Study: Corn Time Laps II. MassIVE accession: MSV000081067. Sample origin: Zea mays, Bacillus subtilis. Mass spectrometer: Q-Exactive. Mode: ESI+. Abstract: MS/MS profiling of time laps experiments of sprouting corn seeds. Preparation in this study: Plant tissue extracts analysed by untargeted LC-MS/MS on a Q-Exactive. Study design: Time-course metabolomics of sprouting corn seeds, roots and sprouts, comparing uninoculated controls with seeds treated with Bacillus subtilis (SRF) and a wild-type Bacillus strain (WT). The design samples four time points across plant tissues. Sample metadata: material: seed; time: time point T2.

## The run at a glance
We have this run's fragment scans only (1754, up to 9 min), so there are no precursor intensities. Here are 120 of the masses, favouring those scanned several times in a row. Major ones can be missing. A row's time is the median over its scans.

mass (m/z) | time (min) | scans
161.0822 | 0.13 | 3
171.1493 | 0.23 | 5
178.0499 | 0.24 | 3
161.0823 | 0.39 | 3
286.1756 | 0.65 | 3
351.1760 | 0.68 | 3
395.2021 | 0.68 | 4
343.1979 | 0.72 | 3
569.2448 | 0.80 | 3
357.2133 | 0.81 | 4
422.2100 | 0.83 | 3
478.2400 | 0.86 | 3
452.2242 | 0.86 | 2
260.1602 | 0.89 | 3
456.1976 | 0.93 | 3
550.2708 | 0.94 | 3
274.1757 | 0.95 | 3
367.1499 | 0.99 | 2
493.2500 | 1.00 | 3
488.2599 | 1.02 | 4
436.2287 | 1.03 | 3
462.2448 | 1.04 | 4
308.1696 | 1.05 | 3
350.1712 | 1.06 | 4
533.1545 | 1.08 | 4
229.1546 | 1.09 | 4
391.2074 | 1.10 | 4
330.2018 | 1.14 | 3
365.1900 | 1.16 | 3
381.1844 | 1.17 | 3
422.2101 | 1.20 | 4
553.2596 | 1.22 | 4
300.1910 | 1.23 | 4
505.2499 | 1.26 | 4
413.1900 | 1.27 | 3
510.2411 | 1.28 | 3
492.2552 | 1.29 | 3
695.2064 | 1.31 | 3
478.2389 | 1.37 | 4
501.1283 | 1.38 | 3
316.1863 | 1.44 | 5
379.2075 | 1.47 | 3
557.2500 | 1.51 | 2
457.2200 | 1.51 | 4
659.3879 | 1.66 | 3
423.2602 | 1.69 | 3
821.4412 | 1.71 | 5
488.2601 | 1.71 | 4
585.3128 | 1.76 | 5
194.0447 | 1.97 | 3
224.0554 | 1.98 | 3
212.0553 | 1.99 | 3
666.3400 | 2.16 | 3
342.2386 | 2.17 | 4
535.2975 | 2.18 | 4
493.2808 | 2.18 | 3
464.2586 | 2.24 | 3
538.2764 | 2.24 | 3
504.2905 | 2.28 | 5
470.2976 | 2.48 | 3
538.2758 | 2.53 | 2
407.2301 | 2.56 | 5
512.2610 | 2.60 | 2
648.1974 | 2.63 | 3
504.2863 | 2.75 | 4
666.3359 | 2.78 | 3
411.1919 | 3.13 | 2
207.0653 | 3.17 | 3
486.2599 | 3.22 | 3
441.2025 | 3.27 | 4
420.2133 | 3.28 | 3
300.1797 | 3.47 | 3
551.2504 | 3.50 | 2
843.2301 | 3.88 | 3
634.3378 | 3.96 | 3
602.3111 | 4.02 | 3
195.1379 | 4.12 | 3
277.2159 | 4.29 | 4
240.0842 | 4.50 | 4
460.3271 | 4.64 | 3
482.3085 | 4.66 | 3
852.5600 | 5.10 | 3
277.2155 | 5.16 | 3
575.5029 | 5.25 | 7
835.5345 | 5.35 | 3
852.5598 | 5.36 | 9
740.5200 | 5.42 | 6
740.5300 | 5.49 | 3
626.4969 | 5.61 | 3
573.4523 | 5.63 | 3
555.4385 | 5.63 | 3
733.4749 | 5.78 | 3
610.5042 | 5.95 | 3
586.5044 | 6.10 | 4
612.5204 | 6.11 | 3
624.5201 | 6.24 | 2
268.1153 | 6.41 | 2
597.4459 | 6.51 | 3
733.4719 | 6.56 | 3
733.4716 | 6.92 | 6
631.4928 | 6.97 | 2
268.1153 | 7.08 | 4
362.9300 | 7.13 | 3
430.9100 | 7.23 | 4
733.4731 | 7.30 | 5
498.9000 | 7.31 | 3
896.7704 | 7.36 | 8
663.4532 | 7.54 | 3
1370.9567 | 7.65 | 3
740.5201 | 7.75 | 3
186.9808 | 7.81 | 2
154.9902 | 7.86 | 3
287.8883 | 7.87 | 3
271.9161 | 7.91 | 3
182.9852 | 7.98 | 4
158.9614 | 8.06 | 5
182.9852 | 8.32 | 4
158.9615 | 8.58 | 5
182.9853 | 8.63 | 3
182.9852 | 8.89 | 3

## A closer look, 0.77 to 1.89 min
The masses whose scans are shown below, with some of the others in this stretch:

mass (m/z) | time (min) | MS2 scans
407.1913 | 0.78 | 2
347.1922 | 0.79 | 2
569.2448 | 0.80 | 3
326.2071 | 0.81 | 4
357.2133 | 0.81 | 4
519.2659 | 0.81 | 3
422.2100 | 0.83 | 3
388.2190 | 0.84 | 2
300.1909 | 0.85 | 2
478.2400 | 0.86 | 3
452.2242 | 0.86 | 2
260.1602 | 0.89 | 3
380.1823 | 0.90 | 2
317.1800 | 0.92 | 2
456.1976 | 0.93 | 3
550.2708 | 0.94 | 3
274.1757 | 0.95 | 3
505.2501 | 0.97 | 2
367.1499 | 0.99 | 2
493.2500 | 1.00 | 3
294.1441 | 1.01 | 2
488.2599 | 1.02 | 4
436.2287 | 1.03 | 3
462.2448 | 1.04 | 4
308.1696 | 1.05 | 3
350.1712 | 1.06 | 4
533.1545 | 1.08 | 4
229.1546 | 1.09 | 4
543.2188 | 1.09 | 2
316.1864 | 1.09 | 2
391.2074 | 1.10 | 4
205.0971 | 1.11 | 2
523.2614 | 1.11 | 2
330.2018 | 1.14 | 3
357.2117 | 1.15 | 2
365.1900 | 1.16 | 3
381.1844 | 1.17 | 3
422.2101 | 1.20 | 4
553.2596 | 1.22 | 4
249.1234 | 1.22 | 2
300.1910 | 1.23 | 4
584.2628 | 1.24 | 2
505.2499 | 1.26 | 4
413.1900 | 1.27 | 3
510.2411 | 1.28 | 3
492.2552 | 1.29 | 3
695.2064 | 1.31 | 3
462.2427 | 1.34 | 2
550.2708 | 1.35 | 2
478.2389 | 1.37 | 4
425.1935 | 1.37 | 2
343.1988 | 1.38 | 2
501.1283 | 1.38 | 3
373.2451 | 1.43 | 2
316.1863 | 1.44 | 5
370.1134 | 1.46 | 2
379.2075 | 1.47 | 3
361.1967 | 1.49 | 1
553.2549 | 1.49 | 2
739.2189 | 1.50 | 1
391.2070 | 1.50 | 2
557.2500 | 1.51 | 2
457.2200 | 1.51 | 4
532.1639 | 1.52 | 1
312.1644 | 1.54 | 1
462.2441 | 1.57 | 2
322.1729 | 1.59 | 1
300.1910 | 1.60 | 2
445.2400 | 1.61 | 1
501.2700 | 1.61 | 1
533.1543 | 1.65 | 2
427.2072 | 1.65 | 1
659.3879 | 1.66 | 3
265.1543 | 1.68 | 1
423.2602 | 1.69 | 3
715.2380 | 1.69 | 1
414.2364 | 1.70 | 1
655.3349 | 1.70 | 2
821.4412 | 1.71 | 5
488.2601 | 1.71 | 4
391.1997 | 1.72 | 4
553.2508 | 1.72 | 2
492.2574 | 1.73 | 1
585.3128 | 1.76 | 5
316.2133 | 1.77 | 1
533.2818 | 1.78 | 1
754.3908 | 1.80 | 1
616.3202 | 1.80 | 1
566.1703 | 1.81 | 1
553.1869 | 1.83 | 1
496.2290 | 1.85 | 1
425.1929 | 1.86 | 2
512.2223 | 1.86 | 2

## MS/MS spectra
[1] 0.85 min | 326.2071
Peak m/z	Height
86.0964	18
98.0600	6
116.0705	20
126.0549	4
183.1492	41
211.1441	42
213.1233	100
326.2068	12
Likely formula C16H27N3O4 ([M+H]+, ion C16H28N3O4+). Class: Polypeptides.
Annotated peaks:
  326.2068 = C16H28N3O4+ (precursor)
  213.1233 = C10H17N2O3+
  211.1441 = C11H19N2O2+
  183.1492 = C10H19N2O+
  126.0549 = C6H8NO2+
  116.0705 = C5H10NO2+
  98.0600 = C5H8NO+
  86.0964 = C5H12N+
Ranked candidates for C16H27N3O4 [M+H]+:
  Ile-Pro-Pro, CCC(C)C(N)C(=O)N1CCCC1C(=O)N1CCCC1C(=O)O 47%
  Leu-Pro-Pro, CC(C)CC(N)C(=O)N1CCCC1C(=O)N1CCCC1C(=O)O 32%
  something else 21%

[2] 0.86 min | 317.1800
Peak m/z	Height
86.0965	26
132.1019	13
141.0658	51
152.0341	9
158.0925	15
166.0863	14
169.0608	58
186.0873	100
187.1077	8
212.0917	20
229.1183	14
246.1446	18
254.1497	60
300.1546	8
Likely formula C13H24N4O5 ([M+H]+, ion C13H25N4O5+).
Annotated peaks:
  300.1546 = C13H22N3O5+ loss of NH3
  254.1497 = C12H20N3O3+ loss of CH5NO2
  246.1446 = C10H20N3O4+ loss of C3H5NO
  229.1183 = C10H17N2O4+ loss of C3H8N2O
  212.0917 = C10H14NO4+
  187.1077 = C8H15N2O3+
  186.0873 = C7H12N3O3+
  169.0608 = C7H9N2O3+
  166.0863 = C9H12NO2+
  158.0925 = C6H12N3O2+
  152.0341 = C7H6NO3+
  141.0658 = C6H9N2O2+
  132.1019 = C6H14NO2+
  86.0965 = C5H12N+
Ranked candidates for C13H24N4O5 [M+H]+:
  Ala-Asn-Leu, CC(C)CC(NC(=O)C(CC(N)=O)NC(=O)C(C)N)C(=O)O 14%
  Ala-Asn-Ile, CCC(C)C(NC(=O)C(CC(N)=O)NC(=O)C(C)N)C(=O)O 7%
  something else 79%

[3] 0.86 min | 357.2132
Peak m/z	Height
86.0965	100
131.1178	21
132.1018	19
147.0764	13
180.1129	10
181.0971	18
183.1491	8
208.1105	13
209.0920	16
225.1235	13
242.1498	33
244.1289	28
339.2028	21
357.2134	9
Likely formula C16H28N4O5 ([M+H]+, ion C16H29N4O5+).
Annotated peaks:
  357.2134 = C16H29N4O5+ (precursor)
  339.2028 = C16H27N4O4+ loss of H2O
  244.1289 = C10H18N3O4+
  242.1498 = C11H20N3O3+
  225.1235 = C11H17N2O3+
  209.0920 = C10H13N2O3+
  208.1105 = C12H16O3+•
  183.1491 = C10H19N2O+
  181.0971 = C9H13N2O2+
  180.1129 = C9H14N3O+
  147.0764 = C5H11N2O3+
  132.1018 = C6H14NO2+
  131.1178 = C6H15N2O+
  86.0965 = C5H12N+
Ranked candidates for C16H28N4O5 [M+H]+:
  Gln-Pro-Leu, CC(C)CC(NC(=O)C1CCCN1C(=O)C(N)CCC(N)=O)C(=O)O 27%
  Gln-Pro-Ile, CCC(C)C(NC(=O)C1CCCN1C(=O)C(N)CCC(N)=O)C(=O)O 15%
  something else 58%

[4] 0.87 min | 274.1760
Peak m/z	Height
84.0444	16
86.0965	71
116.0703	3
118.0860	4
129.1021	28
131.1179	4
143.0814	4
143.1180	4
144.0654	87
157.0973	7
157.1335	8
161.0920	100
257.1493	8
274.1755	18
Likely formula C12H23N3O4 ([M+H]+, ion C12H24N3O4+).
Annotated peaks:
  274.1755 = C12H24N3O4+ (precursor)
  257.1493 = C12H21N2O4+ loss of NH3
  161.0920 = C6H13N2O3+
  157.1335 = C8H17N2O+
  157.0973 = C7H13N2O2+
  144.0654 = C6H10NO3+
  131.1179 = C6H15N2O+
  129.1021 = C6H13N2O+
  86.0965 = C5H12N+
  84.0444 = C4H6NO+
Ranked candidates for C12H23N3O4 [M+H]+:
  COC(=O)C(CCC(N)=O)NC(=O)C(N)CC(C)C (in silico) 13%
  CCC(C)C(N)C(=O)NC(CCC(N)=O)C(=O)OC (in silico) 5%
  something else 82%

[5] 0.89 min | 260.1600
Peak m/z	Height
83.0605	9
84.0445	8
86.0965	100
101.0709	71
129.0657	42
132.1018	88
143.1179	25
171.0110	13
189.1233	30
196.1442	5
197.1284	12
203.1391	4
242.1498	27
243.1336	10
Likely formula C11H21N3O4 ([M+H]+, ion C11H22N3O4+). Class: Polypeptides.
Annotated peaks:
  243.1336 = C11H19N2O4+ loss of NH3
  242.1498 = C11H20N3O3+ loss of H2O
  197.1284 = C10H17N2O2+ loss of CH5NO2
  196.1442 = C10H18N3O+ loss of CH2O2 + H2O
  189.1233 = C8H17N2O3+ loss of C3H5NO
  143.1179 = C7H15N2O+
  132.1018 = C6H14NO2+
  129.0657 = C5H9N2O2+
  101.0709 = C4H9N2O+
  86.0965 = C5H12N+
  84.0445 = C4H6NO+
  83.0605 = C4H7N2+
Ranked candidates for C11H21N3O4 [M+H]+:
  Ala-Gly-Leu, CC(C)CC(NC(=O)CNC(=O)C(C)N)C(=O)O 45%
  Ala-Gly-Ile, CCC(C)C(NC(=O)CNC(=O)C(C)N)C(=O)O 7%
  something else 48%

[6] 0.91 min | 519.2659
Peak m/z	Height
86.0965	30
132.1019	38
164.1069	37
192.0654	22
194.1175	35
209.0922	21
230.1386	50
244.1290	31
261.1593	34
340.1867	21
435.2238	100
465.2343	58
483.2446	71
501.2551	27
Likely formula C22H38N4O10 ([M+H]+, ion C22H39N4O10+). Class: Carboxylic acids and derivatives.
Annotated peaks:
  501.2551 = C22H37N4O9+ loss of H2O
  483.2446 = C22H35N4O8+ loss of 2 H2O
  465.2343 = C22H33N4O7+ loss of 3 H2O
  340.1867 = C16H26N3O5+
  261.1593 = C15H21N2O2+
  244.1290 = C10H18N3O4+
  230.1386 = C11H20NO4+
  209.0922 = C10H13N2O3+
  194.1175 = C11H16NO2+
  192.0654 = C10H10NO3+
  164.1069 = C10H14NO+
  132.1019 = C6H14NO2+
  86.0965 = C5H12N+

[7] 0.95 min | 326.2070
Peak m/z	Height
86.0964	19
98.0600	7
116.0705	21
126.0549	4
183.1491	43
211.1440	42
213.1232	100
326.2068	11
Likely formula C16H27N3O4 ([M+H]+, ion C16H28N3O4+).
Annotated peaks:
  326.2068 = C16H28N3O4+ (precursor)
  213.1232 = C10H17N2O3+
  211.1440 = C11H19N2O2+
  183.1491 = C10H19N2O+
  126.0549 = C6H8NO2+
  116.0705 = C5H10NO2+
  98.0600 = C5H8NO+
  86.0964 = C5H12N+
Ranked candidates for C16H27N3O4 [M+H]+:
  Ile-Pro-Pro, CCC(C)C(N)C(=O)N1CCCC1C(=O)N1CCCC1C(=O)O 47%
  Leu-Pro-Pro, CC(C)CC(N)C(=O)N1CCCC1C(=O)N1CCCC1C(=O)O 32%
  something else 21%

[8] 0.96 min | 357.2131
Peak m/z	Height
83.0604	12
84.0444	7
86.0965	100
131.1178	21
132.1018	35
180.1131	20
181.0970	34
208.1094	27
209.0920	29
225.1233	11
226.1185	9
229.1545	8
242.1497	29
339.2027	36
Likely formula C16H28N4O5 ([M+H]+, ion C16H29N4O5+).
Annotated peaks:
  339.2027 = C16H27N4O4+ loss of H2O
  242.1497 = C11H20N3O3+
  229.1545 = C11H21N2O3+
  226.1185 = C10H16N3O3+
  225.1233 = C11H17N2O3+
  209.0920 = C10H13N2O3+
  181.0970 = C9H13N2O2+
  180.1131 = C9H14N3O+
  132.1018 = C6H14NO2+
  131.1178 = C6H15N2O+
  86.0965 = C5H12N+
  84.0444 = C4H6NO+
  83.0604 = C4H7N2+
Ranked candidates for C16H28N4O5 [M+H]+:
  Gln-Pro-Leu, CC(C)CC(NC(=O)C1CCCN1C(=O)C(N)CCC(N)=O)C(=O)O 27%
  Gln-Pro-Ile, CCC(C)C(NC(=O)C1CCCN1C(=O)C(N)CCC(N)=O)C(=O)O 15%
  something else 58%

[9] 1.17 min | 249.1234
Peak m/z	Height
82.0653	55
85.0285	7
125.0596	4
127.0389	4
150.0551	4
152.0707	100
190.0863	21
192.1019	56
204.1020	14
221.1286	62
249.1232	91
Likely formula C13H16N2O3 ([M+H]+, ion C13H17N2O3+).
Annotated peaks:
  249.1232 = C13H17N2O3+ (precursor)
  221.1286 = C12H17N2O2+ loss of CO
  204.1020 = C12H14NO2+ loss of CH3NO
  192.1019 = C11H14NO2+ loss of C2H3NO
  190.0863 = C11H12NO2+ loss of C2H5NO
  152.0707 = C8H10NO2+ loss of C5H7NO
  150.0551 = C8H8NO2+ loss of C5H9NO
  127.0389 = C6H7O3+
  85.0285 = C4H5O2+
  82.0653 = C5H8N+

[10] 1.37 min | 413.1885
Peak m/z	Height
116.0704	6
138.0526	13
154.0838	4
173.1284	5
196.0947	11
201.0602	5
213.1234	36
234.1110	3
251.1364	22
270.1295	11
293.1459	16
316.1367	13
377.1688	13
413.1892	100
Likely formula C17H30N2O8 ([M+Na]+, ion C17H30N2NaO8+).
Annotated peaks:
  413.1892 = C17H30N2NaO8+ (precursor)
  316.1367 = C12H23NNaO7+ loss of C5H7NO
  293.1459 = C13H22N2NaO4+
  270.1295 = C11H21NNaO5+
  251.1364 = C11H20N2NaO3+
  234.1110 = C11H17NNaO3+
  213.1234 = C10H17N2O3+
  201.0602 = C5H13O8+
  196.0947 = C8H15NNaO3+
  173.1284 = C8H17N2O2+
  154.0838 = C6H13NNaO2+
  138.0526 = C5H9NNaO2+
  116.0704 = C5H10NO2+

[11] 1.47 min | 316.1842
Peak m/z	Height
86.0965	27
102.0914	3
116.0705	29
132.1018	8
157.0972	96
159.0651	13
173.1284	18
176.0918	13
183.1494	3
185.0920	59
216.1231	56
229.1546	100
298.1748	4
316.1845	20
Likely formula C14H25N3O5 ([M+H]+, ion C14H26N3O5+).
Annotated peaks:
  316.1845 = C14H26N3O5+ (precursor)
  298.1748 = C14H24N3O4+ loss of H2O
  229.1546 = C11H21N2O3+ loss of C3H5NO2
  216.1231 = C10H18NO4+
  185.0920 = C8H13N2O3+
  176.0918 = C7H14NO4+
  173.1284 = C8H17N2O2+
  159.0651 = C7H11O4+
  157.0972 = C7H13N2O2+
  132.1018 = C6H14NO2+
  116.0705 = C5H10NO2+
  86.0965 = C5H12N+
Ranked candidates for C14H25N3O5 [M+H]+:
  Ser-Pro-Ile, CCC(C)C(NC(=O)C1CCCN1C(=O)C(N)CO)C(=O)O 18%
  Ser-Pro-Leu, CC(C)CC(NC(=O)C1CCCN1C(=O)C(N)CO)C(=O)O 6%
  something else 76%

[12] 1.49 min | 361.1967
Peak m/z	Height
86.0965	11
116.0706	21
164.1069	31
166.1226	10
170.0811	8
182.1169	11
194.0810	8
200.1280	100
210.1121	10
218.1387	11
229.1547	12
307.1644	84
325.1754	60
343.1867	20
Likely formula C16H28N2O7 ([M+H]+, ion C16H29N2O7+).
Annotated peaks:
  343.1867 = C16H27N2O6+ loss of H2O
  325.1754 = C16H25N2O5+ loss of 2 H2O
  307.1644 = C16H23N2O4+ loss of 3 H2O
  229.1547 = C11H21N2O3+
  218.1387 = C10H20NO4+
  210.1121 = C11H16NO3+
  200.1280 = C10H18NO3+
  194.0810 = C10H12NO3+
  182.1169 = C10H16NO2+
  170.0811 = C8H12NO3+
  166.1226 = C10H16NO+
  164.1069 = C10H14NO+
  116.0706 = C5H10NO2+
  86.0965 = C5H12N+

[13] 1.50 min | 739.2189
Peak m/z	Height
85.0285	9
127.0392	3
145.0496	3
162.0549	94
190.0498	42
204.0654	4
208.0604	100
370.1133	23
The ion is C32H39N2O18+.
Annotated peaks:
  370.1133 = C16H20NO9+
  208.0604 = C10H10NO4+
  204.0654 = C11H10NO3+
  190.0498 = C10H8NO3+
  162.0549 = C9H8NO2+
  85.0285 = C4H5O2+

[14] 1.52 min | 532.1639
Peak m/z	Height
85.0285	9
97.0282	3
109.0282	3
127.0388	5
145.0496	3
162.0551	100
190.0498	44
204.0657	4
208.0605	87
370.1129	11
Likely formula C22H29NO14 ([M+H]+, ion C22H30NO14+).
Annotated peaks:
  370.1129 = C16H20NO9+
  208.0605 = C10H10NO4+
  190.0498 = C10H8NO3+
  162.0551 = C9H8NO2+
  127.0388 = C6H7O3+
  85.0285 = C4H5O2+

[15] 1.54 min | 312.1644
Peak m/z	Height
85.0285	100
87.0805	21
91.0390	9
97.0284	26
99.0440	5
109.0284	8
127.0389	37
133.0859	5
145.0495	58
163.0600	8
Likely formula C12H22O8 ([M+NH4]+, ion C12H26NO8+).
Annotated peaks:
  163.0600 = C6H11O5+
  145.0495 = C6H9O4+
  133.0859 = C6H13O3+
  127.0389 = C6H7O3+
  109.0284 = C6H5O2+
  99.0440 = C5H7O2+
  97.0284 = C5H5O2+
  91.0390 = C3H7O3+
  87.0805 = C5H11O+
  85.0285 = C4H5O2+

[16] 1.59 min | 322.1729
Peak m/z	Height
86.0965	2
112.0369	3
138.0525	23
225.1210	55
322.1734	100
Likely formula C14H25N3O4 ([M+Na]+, ion C14H25N3NaO4+).
Annotated peaks:
  322.1734 = C14H25N3NaO4+ (precursor)
  225.1210 = C9H18N2NaO3+ loss of C5H7NO
  138.0525 = C5H9NNaO2+
  112.0369 = C3H7NNaO2+
Ranked candidates for C14H25N3O4 [M+Na]+:
  Ala-Leu-Pro, CC(C)CC(NC(=O)C(C)N)C(=O)N1CCCC1C(=O)O 7%
  Ala-Ile-Pro, CCC(C)C(NC(=O)C(C)N)C(=O)N1CCCC1C(=O)O 5%
  something else 88%

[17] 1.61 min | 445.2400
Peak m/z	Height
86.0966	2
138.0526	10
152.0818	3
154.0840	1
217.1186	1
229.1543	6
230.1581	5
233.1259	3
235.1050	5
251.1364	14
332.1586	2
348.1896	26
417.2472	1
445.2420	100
Likely formula C21H34N4O5 ([M+Na]+, ion C21H34N4NaO5+). Class: Polypeptides.
Annotated peaks:
  445.2420 = C21H34N4NaO5+ (precursor)
  417.2472 = C20H34N4NaO4+ loss of CO
  229.1543 = C11H21N2O3+
  154.0840 = C6H13NNaO2+
  152.0818 = C7H10N3O+
  138.0526 = C5H9NNaO2+
  86.0966 = C5H12N+
Ranked candidates for C21H34N4O5 [M+Na]+:
  CC(C)CC(N)C(=O)N1CCCC1C(=O)N1CCCC1C(=O)N1CCCC1C(=O)O (in silico) 9%
  CCC(C)C(N)C(=O)N1CCCC1C(=O)N1CCCC1C(=O)N1CCCC1C(=O)O (in silico) 6%
  something else 85%

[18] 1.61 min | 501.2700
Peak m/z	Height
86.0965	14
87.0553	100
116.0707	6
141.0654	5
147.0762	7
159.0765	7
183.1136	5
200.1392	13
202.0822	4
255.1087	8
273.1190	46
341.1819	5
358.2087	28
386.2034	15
Likely formula C21H36N6O8 ([M+H]+, ion C21H37N6O8+).
Annotated peaks:
  386.2034 = C16H28N5O6+
  358.2087 = C15H28N5O5+
  341.1819 = C15H25N4O5+
  273.1190 = C10H17N4O5+
  202.0822 = C7H12N3O4+
  200.1392 = C9H18N3O2+
  183.1136 = C9H15N2O2+
  159.0765 = C6H11N2O3+
  147.0762 = C5H11N2O3+
  141.0654 = C6H9N2O2+
  116.0707 = C5H10NO2+
  87.0553 = C3H7N2O+
  86.0965 = C5H12N+

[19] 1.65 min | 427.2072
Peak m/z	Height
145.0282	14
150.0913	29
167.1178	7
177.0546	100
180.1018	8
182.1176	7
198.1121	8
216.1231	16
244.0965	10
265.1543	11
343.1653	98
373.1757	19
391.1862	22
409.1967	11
Likely formula C20H30N2O8 ([M+H]+, ion C20H31N2O8+).
Annotated peaks:
  409.1967 = C20H29N2O7+ loss of H2O
  391.1862 = C20H27N2O6+ loss of 2 H2O
  373.1757 = C20H25N2O5+ loss of 3 H2O
  343.1653 = C19H23N2O4+
  265.1543 = C14H21N2O3+
  216.1231 = C10H18NO4+
  198.1121 = C10H16NO3+
  182.1176 = C10H16NO2+
  180.1018 = C10H14NO2+
  177.0546 = C10H9O3+
  167.1178 = C9H15N2O+
  150.0913 = C9H12NO+
  145.0282 = C9H5O2+
Ranked candidates for C20H30N2O8 [M+H]+:
  COc1cc(C=CC(=O)NCCCCNCC(=O)C(O)C(O)C(O)CO)ccc1O (in silico) 22%
  something else 78%

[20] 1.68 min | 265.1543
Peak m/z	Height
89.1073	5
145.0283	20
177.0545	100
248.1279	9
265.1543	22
The ion is C14H21N2O3+.
Annotated peaks:
  265.1543 = C14H21N2O3+ (precursor)
  248.1279 = C14H18NO3+ loss of NH3
  177.0545 = C10H9O3+ loss of C4H12N2
  145.0283 = C9H5O2+
  89.1073 = C4H13N2+

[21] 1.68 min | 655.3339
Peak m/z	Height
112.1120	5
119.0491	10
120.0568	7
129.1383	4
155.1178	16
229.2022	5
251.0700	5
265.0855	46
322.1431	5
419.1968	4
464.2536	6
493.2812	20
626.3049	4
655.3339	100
Likely formula C34H46N4O9 ([M+H]+, ion C34H47N4O9+).
Annotated peaks:
  655.3339 = C34H47N4O9+ (precursor)
  626.3049 = C33H44N3O9+ loss of CH3N
  493.2812 = C28H37N4O4+
  464.2536 = C27H34N3O4+
  419.1968 = C25H27N2O4+
  322.1431 = C20H20NO3+
  265.0855 = C17H13O3+
  251.0700 = C16H11O3+
  229.2022 = C11H25N4O+
  155.1178 = C8H15N2O+
  129.1383 = C7H17N2+
  120.0568 = C8H8O+•
  119.0491 = C8H7O+
  112.1120 = C7H14N+

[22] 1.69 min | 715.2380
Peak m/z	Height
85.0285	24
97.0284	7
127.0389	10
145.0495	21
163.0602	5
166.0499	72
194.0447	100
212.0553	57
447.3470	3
[M+NH4]+ of C27H39NO20; a weak lead is HMBOA dihexose, COc1ccc2c(c1)OC(OC1OC(CO)C(O)C(OC3OC(CO)C(OC4OC(CO)C(O)C(O)C4O)C(O)C3O)C1O)C(=O)N2O or something close to it.
Annotated peaks:
  212.0553 = C9H10NO5+
  194.0447 = C9H8NO4+
  166.0499 = C8H8NO3+
  163.0602 = C6H11O5+
  145.0495 = C6H9O4+
  127.0389 = C6H7O3+
  97.0284 = C5H5O2+
  85.0285 = C4H5O2+
Ranked candidates for C27H39NO20 [M+NH4]+:
  HMBOA dihexose, COc1ccc2c(c1)OC(OC1OC(CO)C(O)C(OC3OC(CO)C(OC4OC(CO)C(O)C(O)C4O)C(O)C3O)C1O)C(=O)N2O 23%
  something else 77%

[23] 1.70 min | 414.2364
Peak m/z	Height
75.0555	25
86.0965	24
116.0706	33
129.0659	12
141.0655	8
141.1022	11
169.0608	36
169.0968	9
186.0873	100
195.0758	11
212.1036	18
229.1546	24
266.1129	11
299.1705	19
Likely formula C18H31N5O6 ([M+H]+, ion C18H32N5O6+).
Annotated peaks:
  299.1705 = C13H23N4O4+
  266.1129 = C12H16N3O4+
  229.1546 = C11H21N2O3+
  212.1036 = C9H14N3O3+
  195.0758 = C9H11N2O3+
  186.0873 = C7H12N3O3+
  169.0968 = C8H13N2O2+
  169.0608 = C7H9N2O3+
  141.1022 = C7H13N2O+
  141.0655 = C6H9N2O2+
  129.0659 = C5H9N2O2+
  116.0706 = C5H10NO2+
  86.0965 = C5H12N+
  75.0555 = C2H7N2O+

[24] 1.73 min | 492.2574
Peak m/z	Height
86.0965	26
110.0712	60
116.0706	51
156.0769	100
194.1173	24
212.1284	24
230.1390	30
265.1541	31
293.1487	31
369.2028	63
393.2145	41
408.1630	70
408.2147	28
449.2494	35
By mass alone: 116.0706 C5H10NO2+, 86.0965 C5H12N+. Commonly read as 86.0965 (leucine or isoleucine immonium), though other structures fit.

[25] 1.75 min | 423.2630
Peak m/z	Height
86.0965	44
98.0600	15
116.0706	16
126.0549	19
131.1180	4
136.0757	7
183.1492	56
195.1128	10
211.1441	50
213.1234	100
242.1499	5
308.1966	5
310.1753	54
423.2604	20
Appears at about the same time as scan 17, and the two masses fit one molecule, C21H34N4O5, as [M+Na]+ there and [M+H]+ here. The ion is then C21H35N4O5+.
Annotated peaks:
  423.2604 = C21H35N4O5+ (precursor)
  310.1753 = C15H24N3O4+
  308.1966 = C16H26N3O3+
  242.1499 = C11H20N3O3+
  213.1234 = C10H17N2O3+
  211.1441 = C11H19N2O2+
  195.1128 = C10H15N2O2+
  183.1492 = C10H19N2O+
  136.0757 = C8H10NO+
  131.1180 = C6H15N2O+
  126.0549 = C6H8NO2+
  116.0706 = C5H10NO2+
  98.0600 = C5H8NO+
  86.0965 = C5H12N+
Ranked candidates for C21H34N4O5 [M+H]+:
  CC(C)CC(N)C(=O)N1CCCC1C(=O)N1CCCC1C(=O)N1CCCC1C(=O)O (in silico) 10%
  CCC(C)C(N)C(=O)N1CCCC1C(=O)N1CCCC1C(=O)N1CCCC1C(=O)O (in silico) 7%
  something else 83%

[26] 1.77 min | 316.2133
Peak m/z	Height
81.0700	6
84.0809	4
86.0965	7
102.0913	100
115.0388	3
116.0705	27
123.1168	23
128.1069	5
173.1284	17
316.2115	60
Ion formula probably C16H30NO5+. This scan alone may not settle the call.
Annotated peaks:
  316.2115 = C16H30NO5+ (precursor)
  128.1069 = C7H14NO+
  123.1168 = C9H15+
  116.0705 = C5H10NO2+
  102.0913 = C5H12NO+
  86.0965 = C5H12N+
  81.0700 = C6H9+
Ranked candidates for C16H29NO5 [M+H]+:
  COC(=O)CCC(=O)OCCN1C(C)(C)CC(O)CC1(C)C 19%
  something else 81%

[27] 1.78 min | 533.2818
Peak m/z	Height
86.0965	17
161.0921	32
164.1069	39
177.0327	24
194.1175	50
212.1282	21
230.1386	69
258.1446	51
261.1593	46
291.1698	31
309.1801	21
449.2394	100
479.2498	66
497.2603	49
Likely formula C23H40N4O10 ([M+H]+, ion C23H41N4O10+).
Annotated peaks:
  497.2603 = C23H37N4O8+ loss of 2 H2O
  479.2498 = C23H35N4O7+ loss of 3 H2O
  309.1801 = C16H25N2O4+
  291.1698 = C16H23N2O3+
  261.1593 = C15H21N2O2+
  258.1446 = C11H20N3O4+
  230.1386 = C11H20NO4+
  212.1282 = C11H18NO3+
  194.1175 = C11H16NO2+
  164.1069 = C10H14NO+
  161.0921 = C6H13N2O3+
  86.0965 = C5H12N+

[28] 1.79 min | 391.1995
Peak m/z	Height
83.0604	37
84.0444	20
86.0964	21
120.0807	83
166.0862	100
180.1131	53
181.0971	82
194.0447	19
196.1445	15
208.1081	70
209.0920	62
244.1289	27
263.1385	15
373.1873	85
Likely formula C19H26N4O5 ([M+H]+, ion C19H27N4O5+).
Annotated peaks:
  373.1873 = C19H25N4O4+ loss of H2O
  263.1385 = C14H19N2O3+
  244.1289 = C10H18N3O4+
  209.0920 = C10H13N2O3+
  208.1081 = C10H14N3O2+
  196.1445 = C10H18N3O+
  194.0447 = C9H8NO4+
  181.0971 = C9H13N2O2+
  180.1131 = C9H14N3O+
  166.0862 = C9H12NO2+
  120.0807 = C8H10N+
  86.0964 = C5H12N+
  84.0444 = C4H6NO+
  83.0604 = C4H7N2+
Ranked candidates for C19H26N4O5 [M+H]+:
  Gln-Phe-Pro, NC(=O)CCC(N)C(=O)NC(Cc1ccccc1)C(=O)N1CCCC1C(=O)O 11%
  Gln-Pro-Phe, NC(=O)CCC(N)C(=O)N1CCCC1C(=O)NC(Cc1ccccc1)C(=O)O 6%
  something else 83%

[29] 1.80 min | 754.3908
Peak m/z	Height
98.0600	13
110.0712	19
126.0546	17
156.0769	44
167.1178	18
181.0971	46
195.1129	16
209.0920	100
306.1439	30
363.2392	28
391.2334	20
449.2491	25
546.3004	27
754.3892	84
Likely formula C36H51N9O9 ([M+H]+, ion C36H52N9O9+).
Annotated peaks:
  754.3892 = C36H52N9O9+ (precursor)
  209.0920 = C10H13N2O3+
  195.1129 = C10H15N2O2+
  181.0971 = C9H13N2O2+
  167.1178 = C9H15N2O+
  156.0769 = C6H10N3O2+
  126.0546 = C6H8NO2+
  110.0712 = C5H8N3+
  98.0600 = C5H8NO+
Ranked candidates for C36H51N9O9 [M+H]+:
  CC(C)C(NC(=O)C1CCCN1C(=O)C1CCCN1C(=O)C1CCCN1C(=O)C1CCCN1C(=O)C1CCC(=O)N1)C(=O)NC(Cc1cnc[nH]1)C(=O)O (in silico) 22%
  something else 78%

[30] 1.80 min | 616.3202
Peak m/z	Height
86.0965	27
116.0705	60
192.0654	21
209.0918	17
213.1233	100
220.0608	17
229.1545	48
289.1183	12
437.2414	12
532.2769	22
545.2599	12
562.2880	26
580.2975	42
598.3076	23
Precursor loses H2O to 598.3076, 2 H2O to 580.2975, 3 H2O to 562.2880. By mass alone: 116.0705 C5H10NO2+, 86.0965 C5H12N+. Commonly read as 86.0965 (leucine or isoleucine immonium), though other structures fit.

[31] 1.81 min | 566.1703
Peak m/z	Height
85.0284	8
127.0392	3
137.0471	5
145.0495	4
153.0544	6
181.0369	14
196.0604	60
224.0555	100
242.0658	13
Ion formula probably C22H32NO16+.
Annotated peaks:
  242.0658 = C10H12NO6+
  224.0555 = C10H10NO5+
  196.0604 = C9H10NO4+
  181.0369 = C8H7NO4+•
  153.0544 = C8H9O3+
  145.0495 = C6H9O4+
  85.0284 = C4H5O2+

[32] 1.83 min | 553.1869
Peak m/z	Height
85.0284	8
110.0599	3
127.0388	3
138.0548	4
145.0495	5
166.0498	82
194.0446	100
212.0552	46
[M+NH4]+ of C21H29NO15; a weak lead is DIBOA dihexose, COc1ccc2c(c1)OC(OC1OC(CO)C(O)C(OC3OC(CO)C(O)C(O)C3O)C1O)C(=O)N2O or something close to it.
Annotated peaks:
  212.0552 = C9H10NO5+
  194.0446 = C9H8NO4+
  166.0498 = C8H8NO3+
  145.0495 = C6H9O4+
  85.0284 = C4H5O2+
Ranked candidates for C21H29NO15 [M+NH4]+:
  DIBOA dihexose, COc1ccc2c(c1)OC(OC1OC(CO)C(O)C(OC3OC(CO)C(O)C(O)C3O)C1O)C(=O)N2O 26%
  COc1ccc2c(c1)OC(OC1OC(CO)C(O)C(O)C1O)C(=O)N2OC1OC(CO)C(O)C(O)C1O 13%
  COc1ccc2c(c1)OC(OC1OC(COC3OC(CO)C(O)C(O)C3O)C(O)C(O)C1O)C(=O)N2O (in silico) 5%
  COc1ccc2c(c1)OC(OC1OC(CO)C(OC3OC(CO)C(O)C(O)C3O)C(O)C1O)C(=O)N2O (in silico) 3%
  DIMBOA + O-Hex-Hex, COc1ccc2c(c1)OC(OC1OC(CO)C(O)C(O)C1OC1OC(CO)C(O)C(O)C1O)C(=O)N2O (in silico) 3%
  something else 50%

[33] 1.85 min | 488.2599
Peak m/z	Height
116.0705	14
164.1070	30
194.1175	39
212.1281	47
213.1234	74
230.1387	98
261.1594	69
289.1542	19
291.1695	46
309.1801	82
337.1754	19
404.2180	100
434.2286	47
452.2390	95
Likely formula C22H37N3O9 ([M+H]+, ion C22H38N3O9+).
Annotated peaks:
  452.2390 = C22H34N3O7+ loss of 2 H2O
  434.2286 = C22H32N3O6+ loss of 3 H2O
  404.2180 = C21H30N3O5+
  337.1754 = C17H25N2O5+
  309.1801 = C16H25N2O4+
  291.1695 = C16H23N2O3+
  261.1594 = C15H21N2O2+
  230.1387 = C11H20NO4+
  213.1234 = C10H17N2O3+
  212.1281 = C11H18NO3+
  194.1175 = C11H16NO2+
  164.1070 = C10H14NO+
  116.0705 = C5H10NO2+
Ranked candidates for C22H37N3O9 [M+H]+:
  CC(C)CC(NCC(=O)C(O)C(O)C(O)CO)C(=O)N1CCCC1C(=O)N1CCCC1C(=O)O (in silico) 9%
  CCC(C)C(NCC(=O)C(O)C(O)C(O)CO)C(=O)N1CCCC1C(=O)N1CCCC1C(=O)O (in silico) 5%
  something else 86%

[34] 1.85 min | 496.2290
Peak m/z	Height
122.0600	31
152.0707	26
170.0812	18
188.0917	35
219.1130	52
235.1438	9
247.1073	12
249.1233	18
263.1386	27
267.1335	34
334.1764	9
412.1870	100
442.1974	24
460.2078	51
Precursor loses 2 H2O to 460.2078, 3 H2O to 442.1974. Formula candidates: C23H34N3O9+ 0.25.

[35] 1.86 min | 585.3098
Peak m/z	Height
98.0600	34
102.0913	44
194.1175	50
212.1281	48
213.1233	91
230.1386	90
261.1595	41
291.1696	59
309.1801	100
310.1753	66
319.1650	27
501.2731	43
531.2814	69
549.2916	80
Likely formula C27H44N4O10 ([M+H]+, ion C27H45N4O10+).
Annotated peaks:
  549.2916 = C27H41N4O8+ loss of 2 H2O
  531.2814 = C27H39N4O7+ loss of 3 H2O
  501.2731 = C26H37N4O6+
  319.1650 = C17H23N2O4+
  310.1753 = C15H24N3O4+
  309.1801 = C16H25N2O4+
  291.1696 = C16H23N2O3+
  261.1595 = C15H21N2O2+
  230.1386 = C11H20NO4+
  213.1233 = C10H17N2O3+
  212.1281 = C11H18NO3+
  194.1175 = C11H16NO2+
  102.0913 = C5H12NO+
  98.0600 = C5H8NO+
Ranked candidates for C27H44N4O10 [M+H]+:
  CC(C)CC(NCC(=O)C(O)C(O)C(O)CO)C(=O)N1CCCC1C(=O)N1CCCC1C(=O)N1CCCC1C(=O)O (in silico) 11%
  CCC(C)C(NCC(=O)C(O)C(O)C(O)CO)C(=O)N1CCCC1C(=O)N1CCCC1C(=O)N1CCCC1C(=O)O (in silico) 3%
  something else 86%

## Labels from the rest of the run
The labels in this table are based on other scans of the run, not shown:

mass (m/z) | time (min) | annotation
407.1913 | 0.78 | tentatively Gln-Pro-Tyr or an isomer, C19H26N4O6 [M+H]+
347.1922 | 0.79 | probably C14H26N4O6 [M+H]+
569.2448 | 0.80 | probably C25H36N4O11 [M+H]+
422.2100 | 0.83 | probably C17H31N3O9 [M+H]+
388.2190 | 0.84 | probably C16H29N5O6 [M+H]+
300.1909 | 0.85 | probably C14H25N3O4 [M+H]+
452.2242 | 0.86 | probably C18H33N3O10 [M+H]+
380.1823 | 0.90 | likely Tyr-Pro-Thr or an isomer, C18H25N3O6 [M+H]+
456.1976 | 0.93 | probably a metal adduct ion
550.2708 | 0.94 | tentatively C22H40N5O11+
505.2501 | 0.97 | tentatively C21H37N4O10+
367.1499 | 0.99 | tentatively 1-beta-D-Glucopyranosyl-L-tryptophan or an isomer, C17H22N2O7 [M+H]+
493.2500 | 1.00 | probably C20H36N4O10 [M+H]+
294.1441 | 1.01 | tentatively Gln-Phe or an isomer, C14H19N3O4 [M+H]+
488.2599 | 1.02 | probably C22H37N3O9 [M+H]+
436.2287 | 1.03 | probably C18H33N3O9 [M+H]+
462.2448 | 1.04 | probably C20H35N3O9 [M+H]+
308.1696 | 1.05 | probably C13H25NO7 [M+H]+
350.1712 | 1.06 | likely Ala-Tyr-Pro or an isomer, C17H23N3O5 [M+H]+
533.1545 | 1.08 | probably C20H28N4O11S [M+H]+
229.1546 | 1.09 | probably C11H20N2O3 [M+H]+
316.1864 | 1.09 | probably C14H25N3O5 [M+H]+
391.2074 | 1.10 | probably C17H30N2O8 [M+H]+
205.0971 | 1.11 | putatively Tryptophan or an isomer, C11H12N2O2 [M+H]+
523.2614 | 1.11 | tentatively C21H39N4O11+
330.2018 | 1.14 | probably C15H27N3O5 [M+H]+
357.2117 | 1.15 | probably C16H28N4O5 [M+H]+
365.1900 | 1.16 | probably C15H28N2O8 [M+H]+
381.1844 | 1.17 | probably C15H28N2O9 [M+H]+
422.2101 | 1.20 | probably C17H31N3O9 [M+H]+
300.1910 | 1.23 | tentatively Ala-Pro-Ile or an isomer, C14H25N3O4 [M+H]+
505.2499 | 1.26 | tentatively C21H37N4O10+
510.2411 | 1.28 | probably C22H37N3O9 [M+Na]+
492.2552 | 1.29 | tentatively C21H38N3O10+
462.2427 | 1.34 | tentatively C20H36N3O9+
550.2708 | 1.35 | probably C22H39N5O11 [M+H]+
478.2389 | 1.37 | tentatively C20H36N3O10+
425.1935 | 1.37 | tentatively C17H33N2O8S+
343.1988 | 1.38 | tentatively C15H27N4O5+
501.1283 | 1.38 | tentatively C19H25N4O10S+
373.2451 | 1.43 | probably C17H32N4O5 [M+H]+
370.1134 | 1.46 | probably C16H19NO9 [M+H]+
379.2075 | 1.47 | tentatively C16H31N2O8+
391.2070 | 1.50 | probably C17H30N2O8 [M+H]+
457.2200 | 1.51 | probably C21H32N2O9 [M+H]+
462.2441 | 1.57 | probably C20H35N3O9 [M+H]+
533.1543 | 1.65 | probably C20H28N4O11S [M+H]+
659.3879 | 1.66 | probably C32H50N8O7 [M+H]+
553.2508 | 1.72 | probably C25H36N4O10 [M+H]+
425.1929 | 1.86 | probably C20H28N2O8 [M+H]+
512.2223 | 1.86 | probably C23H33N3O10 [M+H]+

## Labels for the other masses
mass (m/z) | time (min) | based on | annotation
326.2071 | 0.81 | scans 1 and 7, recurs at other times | probably C16H27N3O4 [M+H]+ (perhaps background, or a peak's tail)
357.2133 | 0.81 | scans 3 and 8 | probably C16H28N4O5 [M+H]+
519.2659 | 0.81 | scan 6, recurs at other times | probably C22H38N4O10 [M+H]+ (perhaps background, or a peak's tail)
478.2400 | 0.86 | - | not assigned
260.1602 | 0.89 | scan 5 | probably C11H21N3O4 [M+H]+
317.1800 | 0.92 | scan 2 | probably C13H24N4O5 [M+H]+
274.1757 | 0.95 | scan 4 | probably C12H23N3O4 [M+H]+
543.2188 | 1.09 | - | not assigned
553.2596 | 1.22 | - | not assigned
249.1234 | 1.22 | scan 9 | probably C13H16N2O3 [M+H]+
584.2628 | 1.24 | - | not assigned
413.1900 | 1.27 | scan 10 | probably C17H30N2O8 [M+Na]+
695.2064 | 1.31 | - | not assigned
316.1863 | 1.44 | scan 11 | probably C14H25N3O5 [M+H]+
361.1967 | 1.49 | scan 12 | probably C16H28N2O7 [M+H]+
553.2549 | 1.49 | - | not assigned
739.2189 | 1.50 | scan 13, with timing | probably [2M+H]+ of the molecule that gives 370.1134 (C16H19NO9)
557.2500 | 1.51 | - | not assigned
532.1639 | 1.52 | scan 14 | probably C22H29NO14 [M+H]+
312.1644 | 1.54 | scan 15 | probably C12H22O8 [M+NH4]+
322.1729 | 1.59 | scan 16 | probably C14H25N3O4 [M+Na]+
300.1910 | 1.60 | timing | probably [M+H]+ of the molecule that gives 322.1729 (C14H25N3O4)
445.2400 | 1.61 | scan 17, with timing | probably [M+Na]+ of the molecule that gives 423.2602 (C21H34N4O5)
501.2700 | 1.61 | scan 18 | probably C21H36N6O8 [M+H]+
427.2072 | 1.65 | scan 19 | probably C20H30N2O8 [M+H]+
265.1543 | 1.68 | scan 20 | C14H21N2O3+
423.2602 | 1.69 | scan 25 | probably C21H34N4O5 [M+H]+
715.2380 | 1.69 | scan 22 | tentatively HMBOA dihexose or an isomer, C27H39NO20 [M+NH4]+
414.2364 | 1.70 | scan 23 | probably C18H31N5O6 [M+H]+
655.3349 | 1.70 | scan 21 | probably C34H46N4O9 [M+H]+
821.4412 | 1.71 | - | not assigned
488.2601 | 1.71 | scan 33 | probably C22H37N3O9 [M+H]+
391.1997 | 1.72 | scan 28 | probably C19H26N4O5 [M+H]+
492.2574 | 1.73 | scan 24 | not assigned
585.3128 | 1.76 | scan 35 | probably C27H44N4O10 [M+H]+
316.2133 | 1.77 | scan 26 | tentatively C16H30NO5+
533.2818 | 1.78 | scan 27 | probably C23H40N4O10 [M+H]+
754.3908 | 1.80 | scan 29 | probably C36H51N9O9 [M+H]+
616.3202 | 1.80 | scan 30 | not assigned
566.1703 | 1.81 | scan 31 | tentatively C22H32NO16+
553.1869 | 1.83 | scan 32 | tentatively DIBOA dihexose or an isomer, C21H29NO15 [M+NH4]+
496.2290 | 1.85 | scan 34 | not assigned

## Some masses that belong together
- At 1.46 min, 2 masses probably come from one molecule, C16H19NO9: 370.1134 [M+H]+ and 739.2189 [2M+H]+.
- At 1.59 min, 2 masses probably come from one molecule, C14H25N3O4: 322.1729 [M+Na]+ and 300.1910 [M+H]+.
- At 1.69 min, 2 masses probably come from one molecule, C21H34N4O5: 423.2602 [M+H]+ and 445.2400 [M+Na]+.